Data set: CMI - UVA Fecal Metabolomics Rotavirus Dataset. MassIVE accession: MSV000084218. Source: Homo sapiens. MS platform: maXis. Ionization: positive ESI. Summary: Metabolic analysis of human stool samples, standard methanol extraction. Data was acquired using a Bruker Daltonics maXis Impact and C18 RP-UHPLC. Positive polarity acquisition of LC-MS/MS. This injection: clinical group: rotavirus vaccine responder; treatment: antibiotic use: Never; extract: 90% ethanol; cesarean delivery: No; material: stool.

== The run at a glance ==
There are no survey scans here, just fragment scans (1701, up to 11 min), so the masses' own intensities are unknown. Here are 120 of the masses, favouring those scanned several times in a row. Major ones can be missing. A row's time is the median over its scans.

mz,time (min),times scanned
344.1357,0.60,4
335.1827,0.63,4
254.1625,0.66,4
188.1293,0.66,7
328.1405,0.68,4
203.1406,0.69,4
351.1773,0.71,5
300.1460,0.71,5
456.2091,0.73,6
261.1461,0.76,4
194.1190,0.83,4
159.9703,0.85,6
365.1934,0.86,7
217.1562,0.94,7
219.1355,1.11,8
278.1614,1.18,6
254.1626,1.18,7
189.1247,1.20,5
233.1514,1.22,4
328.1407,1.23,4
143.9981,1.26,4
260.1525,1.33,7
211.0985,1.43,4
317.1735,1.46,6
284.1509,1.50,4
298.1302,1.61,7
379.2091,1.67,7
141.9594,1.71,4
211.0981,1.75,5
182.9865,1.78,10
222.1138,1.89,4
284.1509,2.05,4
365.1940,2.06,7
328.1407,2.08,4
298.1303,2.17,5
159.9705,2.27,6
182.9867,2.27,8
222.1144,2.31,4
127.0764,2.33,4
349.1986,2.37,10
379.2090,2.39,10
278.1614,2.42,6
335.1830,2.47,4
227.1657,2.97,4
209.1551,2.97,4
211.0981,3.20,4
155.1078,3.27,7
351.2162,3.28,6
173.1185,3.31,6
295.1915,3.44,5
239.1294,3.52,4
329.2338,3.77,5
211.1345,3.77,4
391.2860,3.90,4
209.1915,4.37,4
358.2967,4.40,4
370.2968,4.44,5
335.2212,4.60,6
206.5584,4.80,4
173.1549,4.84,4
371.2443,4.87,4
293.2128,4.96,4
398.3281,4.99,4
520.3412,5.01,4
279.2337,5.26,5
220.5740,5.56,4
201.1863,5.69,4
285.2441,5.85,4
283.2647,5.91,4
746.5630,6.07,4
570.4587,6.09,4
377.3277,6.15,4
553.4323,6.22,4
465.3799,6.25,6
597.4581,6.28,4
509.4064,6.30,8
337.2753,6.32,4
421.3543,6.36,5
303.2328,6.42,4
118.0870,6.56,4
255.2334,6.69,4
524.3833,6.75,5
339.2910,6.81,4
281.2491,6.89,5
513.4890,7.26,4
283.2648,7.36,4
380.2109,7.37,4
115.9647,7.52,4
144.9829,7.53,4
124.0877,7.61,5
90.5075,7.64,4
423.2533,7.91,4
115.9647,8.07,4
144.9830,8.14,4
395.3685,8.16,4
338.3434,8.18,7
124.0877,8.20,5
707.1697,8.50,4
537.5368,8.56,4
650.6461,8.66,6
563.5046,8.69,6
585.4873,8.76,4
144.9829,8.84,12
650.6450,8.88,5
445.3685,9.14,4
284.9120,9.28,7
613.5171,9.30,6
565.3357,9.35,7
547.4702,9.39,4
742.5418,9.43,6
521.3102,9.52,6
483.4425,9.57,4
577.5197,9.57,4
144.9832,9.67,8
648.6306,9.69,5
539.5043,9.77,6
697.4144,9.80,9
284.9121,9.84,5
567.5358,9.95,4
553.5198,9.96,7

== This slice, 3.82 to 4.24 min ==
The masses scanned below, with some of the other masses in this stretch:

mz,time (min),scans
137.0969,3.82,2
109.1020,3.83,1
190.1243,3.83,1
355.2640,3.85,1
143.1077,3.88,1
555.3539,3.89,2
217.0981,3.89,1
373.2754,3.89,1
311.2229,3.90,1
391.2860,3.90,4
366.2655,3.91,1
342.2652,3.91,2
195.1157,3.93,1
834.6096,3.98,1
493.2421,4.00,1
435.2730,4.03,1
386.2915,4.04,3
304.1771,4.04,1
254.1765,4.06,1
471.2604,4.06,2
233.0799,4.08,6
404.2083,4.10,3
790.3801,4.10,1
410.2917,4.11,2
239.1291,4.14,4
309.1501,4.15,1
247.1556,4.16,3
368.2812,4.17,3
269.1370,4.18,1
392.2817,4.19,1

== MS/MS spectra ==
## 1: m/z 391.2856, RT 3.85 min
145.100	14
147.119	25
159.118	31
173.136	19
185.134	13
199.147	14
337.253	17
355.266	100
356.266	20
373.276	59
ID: Composition C24H39O4+; not identified further. Likely class: Steroids and steroid derivatives. A better scan would help confirm this.
Peak formulas, by exact mass: 159.118: C12H15+ | 185.134: C14H17+ | 337.253: C24H33O+ (3 H2O lost) | 355.266: C24H35O2+ (2 H2O lost) | 373.276: C24H37O3+ (H2O lost)

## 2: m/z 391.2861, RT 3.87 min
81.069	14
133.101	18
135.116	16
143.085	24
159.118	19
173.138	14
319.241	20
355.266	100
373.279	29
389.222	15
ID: Composition C24H39O4+; not identified further.

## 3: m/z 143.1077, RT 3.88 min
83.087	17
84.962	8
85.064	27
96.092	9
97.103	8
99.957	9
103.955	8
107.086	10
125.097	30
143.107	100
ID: Composition C8H15O2+; not identified further. A better scan would help confirm this.

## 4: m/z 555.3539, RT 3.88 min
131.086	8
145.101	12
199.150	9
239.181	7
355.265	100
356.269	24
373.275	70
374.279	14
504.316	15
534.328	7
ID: Ion formula probably C30H51O9+.

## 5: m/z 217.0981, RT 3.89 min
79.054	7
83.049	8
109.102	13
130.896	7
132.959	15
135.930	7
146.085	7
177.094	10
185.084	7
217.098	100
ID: Ion formula probably C12H13N2O2+. A better scan would help confirm this.

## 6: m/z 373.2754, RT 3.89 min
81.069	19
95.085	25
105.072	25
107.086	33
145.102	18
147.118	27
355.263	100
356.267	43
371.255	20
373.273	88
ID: Fragments with one fitting formula: 147.118 C11H15+, 145.102 C11H13+, 107.086 C8H11+, 95.085 C7H11+.

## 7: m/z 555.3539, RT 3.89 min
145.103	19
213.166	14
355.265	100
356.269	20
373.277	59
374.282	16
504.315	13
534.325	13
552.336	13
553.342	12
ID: Ion formula probably C30H51O9+.

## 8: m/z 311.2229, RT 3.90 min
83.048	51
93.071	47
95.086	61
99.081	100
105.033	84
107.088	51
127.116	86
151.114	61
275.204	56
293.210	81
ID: Composition C18H31O4+; not identified further.

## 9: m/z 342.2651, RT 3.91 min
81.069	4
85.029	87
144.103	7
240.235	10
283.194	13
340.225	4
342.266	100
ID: Composition C19H36NO4+; not identified further. A better scan would help confirm this.
Peak formulas, by exact mass: 85.029: C4H5O2+ | 144.103: C7H14NO2+ (C12H22O2 lost) | 240.235: C15H30NO+ (C4H6O3 lost) | 342.266: C19H36NO4+ (precursor)

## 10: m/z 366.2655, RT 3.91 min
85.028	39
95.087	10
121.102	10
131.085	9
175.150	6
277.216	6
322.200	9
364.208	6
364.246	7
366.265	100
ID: Composition C21H36NO4+; not identified further.
Peak formulas, by exact mass: 85.028: C4H5O2+ | 95.087: C7H11+ | 121.102: C9H13+ | 175.150: C13H19+ (C8H17NO4 lost) | 366.265: C21H36NO4+ (precursor)

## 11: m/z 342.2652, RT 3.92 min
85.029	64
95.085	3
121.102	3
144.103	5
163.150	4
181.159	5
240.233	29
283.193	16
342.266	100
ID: acylcarnitine; CAR 12:1; C19H35NO4; [M+H]+.
Peak formulas, by exact mass: 85.029: C4H5O2+ | 95.085: C7H11+ | 121.102: C9H13+ | 144.103: C7H14NO2+ (C12H22O2 lost) | 163.150: C12H19+ (C7H17NO4 lost) | 181.159: C12H21O+ (C7H15NO3 lost) | 240.233: C15H30NO+ (C4H6O3 lost) | 283.193: C16H27O4+ (C3H9N lost) | 342.266: C19H36NO4+ (precursor)

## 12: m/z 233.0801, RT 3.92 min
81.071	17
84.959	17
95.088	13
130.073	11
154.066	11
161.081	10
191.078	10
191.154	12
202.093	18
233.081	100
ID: Ion formula probably C11H14NaO4+. This ion alone may not settle the call.

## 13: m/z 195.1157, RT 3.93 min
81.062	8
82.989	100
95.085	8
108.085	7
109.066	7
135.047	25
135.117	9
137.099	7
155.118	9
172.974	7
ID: Ion C8H20O3P+, likely [M+H]+ of C8H19O3P; structure open. A better scan would help confirm this.
Possible structures for C8H19O3P [M+H]+ (probability): dibutyl hydrogen phosphite, CCCCOP(O)OCCCC, p=0.10 | none of these, p=0.90
Peak formulas, by exact mass: 82.989: H4O3P+ (C8H16 lost)

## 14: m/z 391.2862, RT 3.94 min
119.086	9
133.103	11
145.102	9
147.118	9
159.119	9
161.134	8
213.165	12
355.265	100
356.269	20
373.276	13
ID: Level 2: cholic acid | C24H40O5 | [M+H-H2O]+ | CC(CCC(=O)O)C1CCC2C3C(O)CC4CC(O)CCC4(C)C3CC(O)C12C Could also be 1beta,3alpha,7alpha-Trihydroxy-5beta-cholan-24-oic Acid (CC(CCC(=O)O)C1CCC2C3C(O)CC4CC(O)CC(O)C4(C)C3CCC12C). (Lipids and lipid-like molecules > Steroids and steroid derivatives).
Peak formulas, by exact mass: 119.086: C9H11+ | 133.103: C10H13+ | 145.102: C11H13+ | 147.118: C11H15+ | 161.134: C12H17+ | 213.165: C16H21+ (C8H18O4 lost) | 355.265: C24H35O2+ (2 H2O lost) | 373.276: C24H37O3+ (H2O lost)

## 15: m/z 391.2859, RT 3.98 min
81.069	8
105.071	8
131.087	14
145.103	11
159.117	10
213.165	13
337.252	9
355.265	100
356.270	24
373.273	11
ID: Composition C24H39O4+; not identified further. Likely class: Steroids and steroid derivatives.
Peak formulas, by exact mass: 81.069: C6H9+ | 105.071: C8H9+ | 131.087: C10H11+ | 145.103: C11H13+ | 159.117: C12H15+ | 213.165: C16H21+ (C8H18O4 lost) | 355.265: C24H35O2+ (2 H2O lost)

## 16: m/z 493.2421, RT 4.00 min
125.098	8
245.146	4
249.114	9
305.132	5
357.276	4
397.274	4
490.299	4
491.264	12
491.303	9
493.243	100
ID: Ion formula probably C24H38NaO9+. This ion alone may not settle the call.

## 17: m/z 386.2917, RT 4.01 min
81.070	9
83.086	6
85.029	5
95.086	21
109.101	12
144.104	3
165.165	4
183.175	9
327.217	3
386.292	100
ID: Ion C21H40NO5+, likely [M+H]+ of C21H39NO5; structure open.
Peak formulas, by exact mass: 81.070: C6H9+ | 83.086: C6H11+ | 85.029: C4H5O2+ | 95.086: C7H11+ | 109.101: C8H13+ | 144.104: C7H14NO2+ | 165.165: C12H21+ | 183.175: C12H23O+ | 327.217: C18H31O5+ (C3H9N lost) | 386.292: C21H40NO5+ (precursor)

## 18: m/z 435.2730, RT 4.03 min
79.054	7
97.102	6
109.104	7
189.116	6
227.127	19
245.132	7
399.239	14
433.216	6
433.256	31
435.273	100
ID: Fragments with one fitting formula: 97.102 C7H13+.

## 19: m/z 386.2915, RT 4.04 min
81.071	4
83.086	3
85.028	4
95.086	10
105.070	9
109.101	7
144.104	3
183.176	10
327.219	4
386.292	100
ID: Lipid: CAR 14:1;O (C21H39NO5, [M+H]+).
Peak formulas, by exact mass: 81.071: C6H9+ | 83.086: C6H11+ | 85.028: C4H5O2+ | 95.086: C7H11+ | 105.070: C8H9+ | 109.101: C8H13+ | 144.104: C7H14NO2+ | 183.176: C12H23O+ | 327.219: C18H31O5+ (C3H9N lost) | 386.292: C21H40NO5+ (precursor)

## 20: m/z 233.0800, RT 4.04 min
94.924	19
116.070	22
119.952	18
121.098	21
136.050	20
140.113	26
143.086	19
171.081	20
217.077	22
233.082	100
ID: Fragments with one fitting formula: 143.086 C11H11+, 121.098 C4H13N2O2+.

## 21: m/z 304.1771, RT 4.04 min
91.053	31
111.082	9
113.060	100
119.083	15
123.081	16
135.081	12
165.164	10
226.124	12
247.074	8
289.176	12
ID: Ion formula probably C14H26NO6+.
Possible structures for C14H22O6 [M+NH4]+ (probability): C=C(C)C(=O)OCCOCCOCCOC(=O)C(=C)C, p=0.32 | none of these, p=0.68
Peak formulas, by exact mass: 111.082: C7H11O+ (C7H15NO5 lost) | 113.060: C6H9O2+ (C8H17NO4 lost) | 123.081: C8H11O+ (C6H15NO5 lost) | 135.081: C9H11O+

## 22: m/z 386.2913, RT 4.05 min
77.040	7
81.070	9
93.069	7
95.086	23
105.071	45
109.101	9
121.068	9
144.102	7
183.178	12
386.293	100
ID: Ion formula probably C21H40NO5+.
Possible structures (probability): Carboprost, CCCCCC(C)(O)C=CC1C(O)CC(O)C1CC=CCCCC(=O)O as [M+NH4]+, p=0.21 | Mycestericin E, CCCCCCC(=O)CCCCCCC=CCCC(O)C(N)(CO)C(=O)O as [M+H]+, p=0.03 | none of these, p=0.76
Peak formulas, by exact mass: 77.040: C6H5+ | 81.070: C6H9+ | 95.086: C7H11+ | 105.071: C8H9+ | 109.101: C8H13+ | 144.102: C7H14NO2+ | 386.293: C21H40NO5+ (precursor)

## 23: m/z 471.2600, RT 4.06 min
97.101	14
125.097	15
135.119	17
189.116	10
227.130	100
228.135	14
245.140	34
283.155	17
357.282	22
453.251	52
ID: Ion C24H39O9+, likely [M+H]+ of C24H38O9; structure open.
Peak formulas, by exact mass: 97.101: C7H13+ | 125.097: C8H13O+ | 227.130: C12H19O4+ | 245.140: C12H21O5+ | 283.155: C15H23O5+ (C9H16O4 lost) | 453.251: C24H37O8+ (H2O lost)

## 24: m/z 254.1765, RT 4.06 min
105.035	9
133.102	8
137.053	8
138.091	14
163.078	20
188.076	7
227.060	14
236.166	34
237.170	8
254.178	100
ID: Mass differences fit H2O to 236.166. Fragments with one fitting formula: 133.102 C10H13+.

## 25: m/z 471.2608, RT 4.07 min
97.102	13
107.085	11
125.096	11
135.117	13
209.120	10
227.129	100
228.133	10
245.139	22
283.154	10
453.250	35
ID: Ion C24H39O9+, likely [M+H]+ of C24H38O9; structure open.
Peak formulas, by exact mass: 97.102: C7H13+ | 107.085: C8H11+ | 125.096: C8H13O+ | 135.117: C10H15+ | 209.120: C12H17O3+ | 227.129: C12H19O4+ | 245.139: C12H21O5+ | 283.154: C15H23O5+ (C9H16O4 lost) | 453.250: C24H37O8+ (H2O lost)

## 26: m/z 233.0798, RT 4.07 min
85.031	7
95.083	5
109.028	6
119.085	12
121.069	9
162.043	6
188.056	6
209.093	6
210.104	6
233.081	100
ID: Ion formula probably C11H14NaO4+.

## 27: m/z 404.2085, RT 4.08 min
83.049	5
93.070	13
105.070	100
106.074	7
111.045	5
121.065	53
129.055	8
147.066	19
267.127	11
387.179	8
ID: Ion C22H30NO6+, likely [M+NH4]+ of C22H26O6; structure open.
Possible structures for C22H26O6 [M+NH4]+ (probability): Cc1ccc(C2OC3COC(c4ccc(C)cc4)OC3C(C(O)CO)O2)cc1, p=0.47 | Cc1ccc(C2OCC(C(O)C(O)C3COC(c4ccc(C)cc4)O3)O2)cc1, p=0.09 | Cc1ccccc1C1OC2COC(c3ccccc3C)OC2C(C(O)CO)O1, p=0.04 | Cc1ccc(C2OCC(C3OC(c4ccc(C)cc4)OC3C(O)CO)O2)cc1, p=0.03 | none of these, p=0.37
Peak formulas, by exact mass: 83.049: C5H7O+ | 93.070: C7H9+ | 105.070: C8H9+ | 111.045: C6H7O2+ | 121.065: C8H9O+ | 129.055: C6H9O3+ | 147.066: C6H11O4+ | 267.127: C17H17NO2+•

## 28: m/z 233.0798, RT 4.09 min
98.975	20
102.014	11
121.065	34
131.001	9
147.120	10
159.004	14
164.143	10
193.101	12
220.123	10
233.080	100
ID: Ion formula probably C11H14NaO4+.

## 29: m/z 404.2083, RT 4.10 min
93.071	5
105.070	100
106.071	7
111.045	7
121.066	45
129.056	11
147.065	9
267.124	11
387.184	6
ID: Ion C22H30NO6+, likely [M+NH4]+ of C22H26O6; structure open.
Possible structures for C22H26O6 [M+NH4]+ (probability): Cc1ccc(C2OC3COC(c4ccc(C)cc4)OC3C(C(O)CO)O2)cc1, p=0.47 | Cc1ccc(C2OCC(C(O)C(O)C3COC(c4ccc(C)cc4)O3)O2)cc1, p=0.09 | Cc1ccccc1C1OC2COC(c3ccccc3C)OC2C(C(O)CO)O1, p=0.04 | Cc1ccc(C2OCC(C3OC(c4ccc(C)cc4)OC3C(O)CO)O2)cc1, p=0.03 | none of these, p=0.37
Peak formulas, by exact mass: 93.071: C7H9+ | 105.070: C8H9+ | 111.045: C6H7O2+ | 121.066: C8H9O+ | 129.056: C6H9O3+ | 147.065: C6H11O4+ | 267.124: C14H19O5+ (C8H11NO lost) | 387.184: C22H27O6+ (NH3 lost)

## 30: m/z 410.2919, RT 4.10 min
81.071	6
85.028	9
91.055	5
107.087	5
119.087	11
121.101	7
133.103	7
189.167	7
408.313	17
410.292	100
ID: Ion formula probably C23H40NO5+.

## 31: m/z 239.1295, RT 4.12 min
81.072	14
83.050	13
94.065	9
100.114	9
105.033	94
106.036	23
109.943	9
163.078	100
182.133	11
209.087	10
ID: Composition C13H19O4+; not identified further. A better scan would help confirm this. Some main peaks are unassigned, so the spectrum may be mixed.

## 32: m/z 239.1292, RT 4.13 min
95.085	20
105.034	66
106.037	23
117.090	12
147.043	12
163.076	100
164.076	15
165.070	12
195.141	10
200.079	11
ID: Ion C13H19O4+, likely [M+H]+ of C13H18O4; structure open. Likely class: Benzene and substituted derivatives.
Possible structures for C13H18O4 [M+H]+ (probability): 1-(2-hydroxypropoxy)propan-2-yl benzoate, CC(O)COCC(C)OC(=O)c1ccccc1, p=0.31 | none of these, p=0.69
Peak formulas, by exact mass: 95.085: C7H11+ (C6H8O4 lost) | 105.034: C7H5O+ (C6H14O3 lost) | 163.076: C10H11O2+ (C3H8O2 lost)

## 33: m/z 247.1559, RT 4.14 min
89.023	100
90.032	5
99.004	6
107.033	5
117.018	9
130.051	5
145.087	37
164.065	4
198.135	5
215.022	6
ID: Ion C12H23O5+, likely [M+H]+ of C12H22O5; structure open. A better scan would help confirm this.
Possible structures for C12H22O5 [M+H]+ (probability): butyl 2-(2-butoxy-2-oxoethoxy)acetate, CCCCOC(=O)COCC(=O)OCCCC, p=0.18 | dibutyl (s)-malate, CCCCOC(=O)CC(O)C(=O)OCCCC, p=0.09 | none of these, p=0.73
Peak formulas, by exact mass: 89.023: C3H5O3+ (C9H18O2 lost) | 117.018: C4H5O4+ (C8H18O lost) | 145.087: C7H13O3+ (C5H10O2 lost)

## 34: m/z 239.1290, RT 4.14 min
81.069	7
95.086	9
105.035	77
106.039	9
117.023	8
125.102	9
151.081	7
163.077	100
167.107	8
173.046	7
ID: Ion C13H19O4+, likely [M+H]+ of C13H18O4; structure open. Likely class: Benzene and substituted derivatives.
Peak formulas, by exact mass: 81.069: C6H9+ (C7H10O4 lost) | 95.086: C7H11+ (C6H8O4 lost) | 105.035: C7H5O+ (C6H14O3 lost) | 163.077: C10H11O2+ (C3H8O2 lost) | 167.107: C10H15O2+ (C3H4O2 lost)

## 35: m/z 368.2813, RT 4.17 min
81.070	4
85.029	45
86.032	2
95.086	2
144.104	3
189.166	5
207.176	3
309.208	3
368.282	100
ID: CAR 14:2, C21H37NO4, [M+H]+; acylcarnitine by its class-specific fragments.
Peak formulas, by exact mass: 81.070: C6H9+ | 85.029: C4H5O2+ | 95.086: C7H11+ | 144.104: C7H14NO2+ | 207.176: C14H23O+ (C7H15NO3 lost) | 309.208: C18H29O4+ (C3H9N lost) | 368.282: C21H38NO4+ (precursor)

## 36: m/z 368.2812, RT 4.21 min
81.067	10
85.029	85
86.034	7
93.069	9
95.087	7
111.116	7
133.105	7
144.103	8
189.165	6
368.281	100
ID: Composition C21H38NO4+; not identified further. Likely class: Fatty Acyls.
Peak formulas, by exact mass: 85.029: C4H5O2+ | 144.103: C7H14NO2+ | 189.165: C14H21+ (C7H17NO4 lost) | 368.281: C21H38NO4+ (precursor)

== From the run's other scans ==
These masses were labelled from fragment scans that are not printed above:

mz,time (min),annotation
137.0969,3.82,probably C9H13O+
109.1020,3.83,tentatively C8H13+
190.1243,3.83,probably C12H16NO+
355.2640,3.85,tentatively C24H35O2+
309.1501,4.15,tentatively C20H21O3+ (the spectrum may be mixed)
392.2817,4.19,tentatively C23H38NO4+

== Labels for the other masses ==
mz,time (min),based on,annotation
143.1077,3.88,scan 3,probably C8H15O2+
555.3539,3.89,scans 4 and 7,tentatively C30H51O9+
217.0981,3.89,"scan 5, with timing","tentatively C12H13N2O2+, though it may just be [M+Na]+ of the molecule that gives 195.1157 (C8H19O3P)"
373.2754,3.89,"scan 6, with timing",probably [M+H-2H2O]+ of the molecule that gives 391.2860 (putatively cholic acid or an isomer)
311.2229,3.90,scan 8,probably C18H31O4+
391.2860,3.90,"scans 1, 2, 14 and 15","putatively cholic acid or an isomer, C24H40O5 [M+H-H2O]+"
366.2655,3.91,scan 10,C21H36NO4+
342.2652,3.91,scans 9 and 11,"CAR 12:1, C19H35NO4 [M+H]+"
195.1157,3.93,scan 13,probably C8H19O3P [M+H]+
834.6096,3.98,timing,probably [2M+NH4]+ of the molecule that gives 391.2860 (putatively cholic acid or an isomer)
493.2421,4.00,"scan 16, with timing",probably [M+Na]+ of the molecule that gives 471.2604 (C24H38O9)
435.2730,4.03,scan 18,not assigned
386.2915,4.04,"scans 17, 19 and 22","CAR 14:1;O, C21H39NO5 [M+H]+"
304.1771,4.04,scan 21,tentatively C14H26NO6+
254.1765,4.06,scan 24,not assigned
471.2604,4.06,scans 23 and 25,probably C24H38O9 [M+H]+
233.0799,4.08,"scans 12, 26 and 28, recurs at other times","tentatively C11H14NaO4+ (perhaps background, or a peak's tail)"
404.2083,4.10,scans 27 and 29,probably C22H26O6 [M+NH4]+
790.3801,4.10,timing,probably [2M+NH4]+ of the molecule that gives 404.2083 (C22H26O6)
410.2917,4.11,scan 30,tentatively C23H40NO5+
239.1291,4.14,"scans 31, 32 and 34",probably C13H18O4 [M+H]+
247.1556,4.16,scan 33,probably C12H22O5 [M+H]+
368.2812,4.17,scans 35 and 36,"CAR 14:2, C21H37NO4 [M+H]+"
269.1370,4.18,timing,probably [M+Na]+ of the molecule that gives 247.1556 (C12H22O5)

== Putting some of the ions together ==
- At 3.90 min, 3 masses probably come from one molecule, putatively cholic acid or an isomer (C24H40O5): 391.2860 [M+H-H2O]+, 373.2754 [M+H-2H2O]+ and 834.6096 [2M+NH4]+.
- At 4.06 min, 2 masses probably come from one molecule, C24H38O9: 471.2604 [M+H]+ and 493.2421 [M+Na]+.
- At 4.10 min, 2 masses probably come from one molecule, C22H26O6: 404.2083 [M+NH4]+ and 790.3801 [2M+NH4]+.
- At 4.16 min, 2 masses probably come from one molecule, C12H22O5: 247.1556 [M+H]+ and 269.1370 [M+Na]+.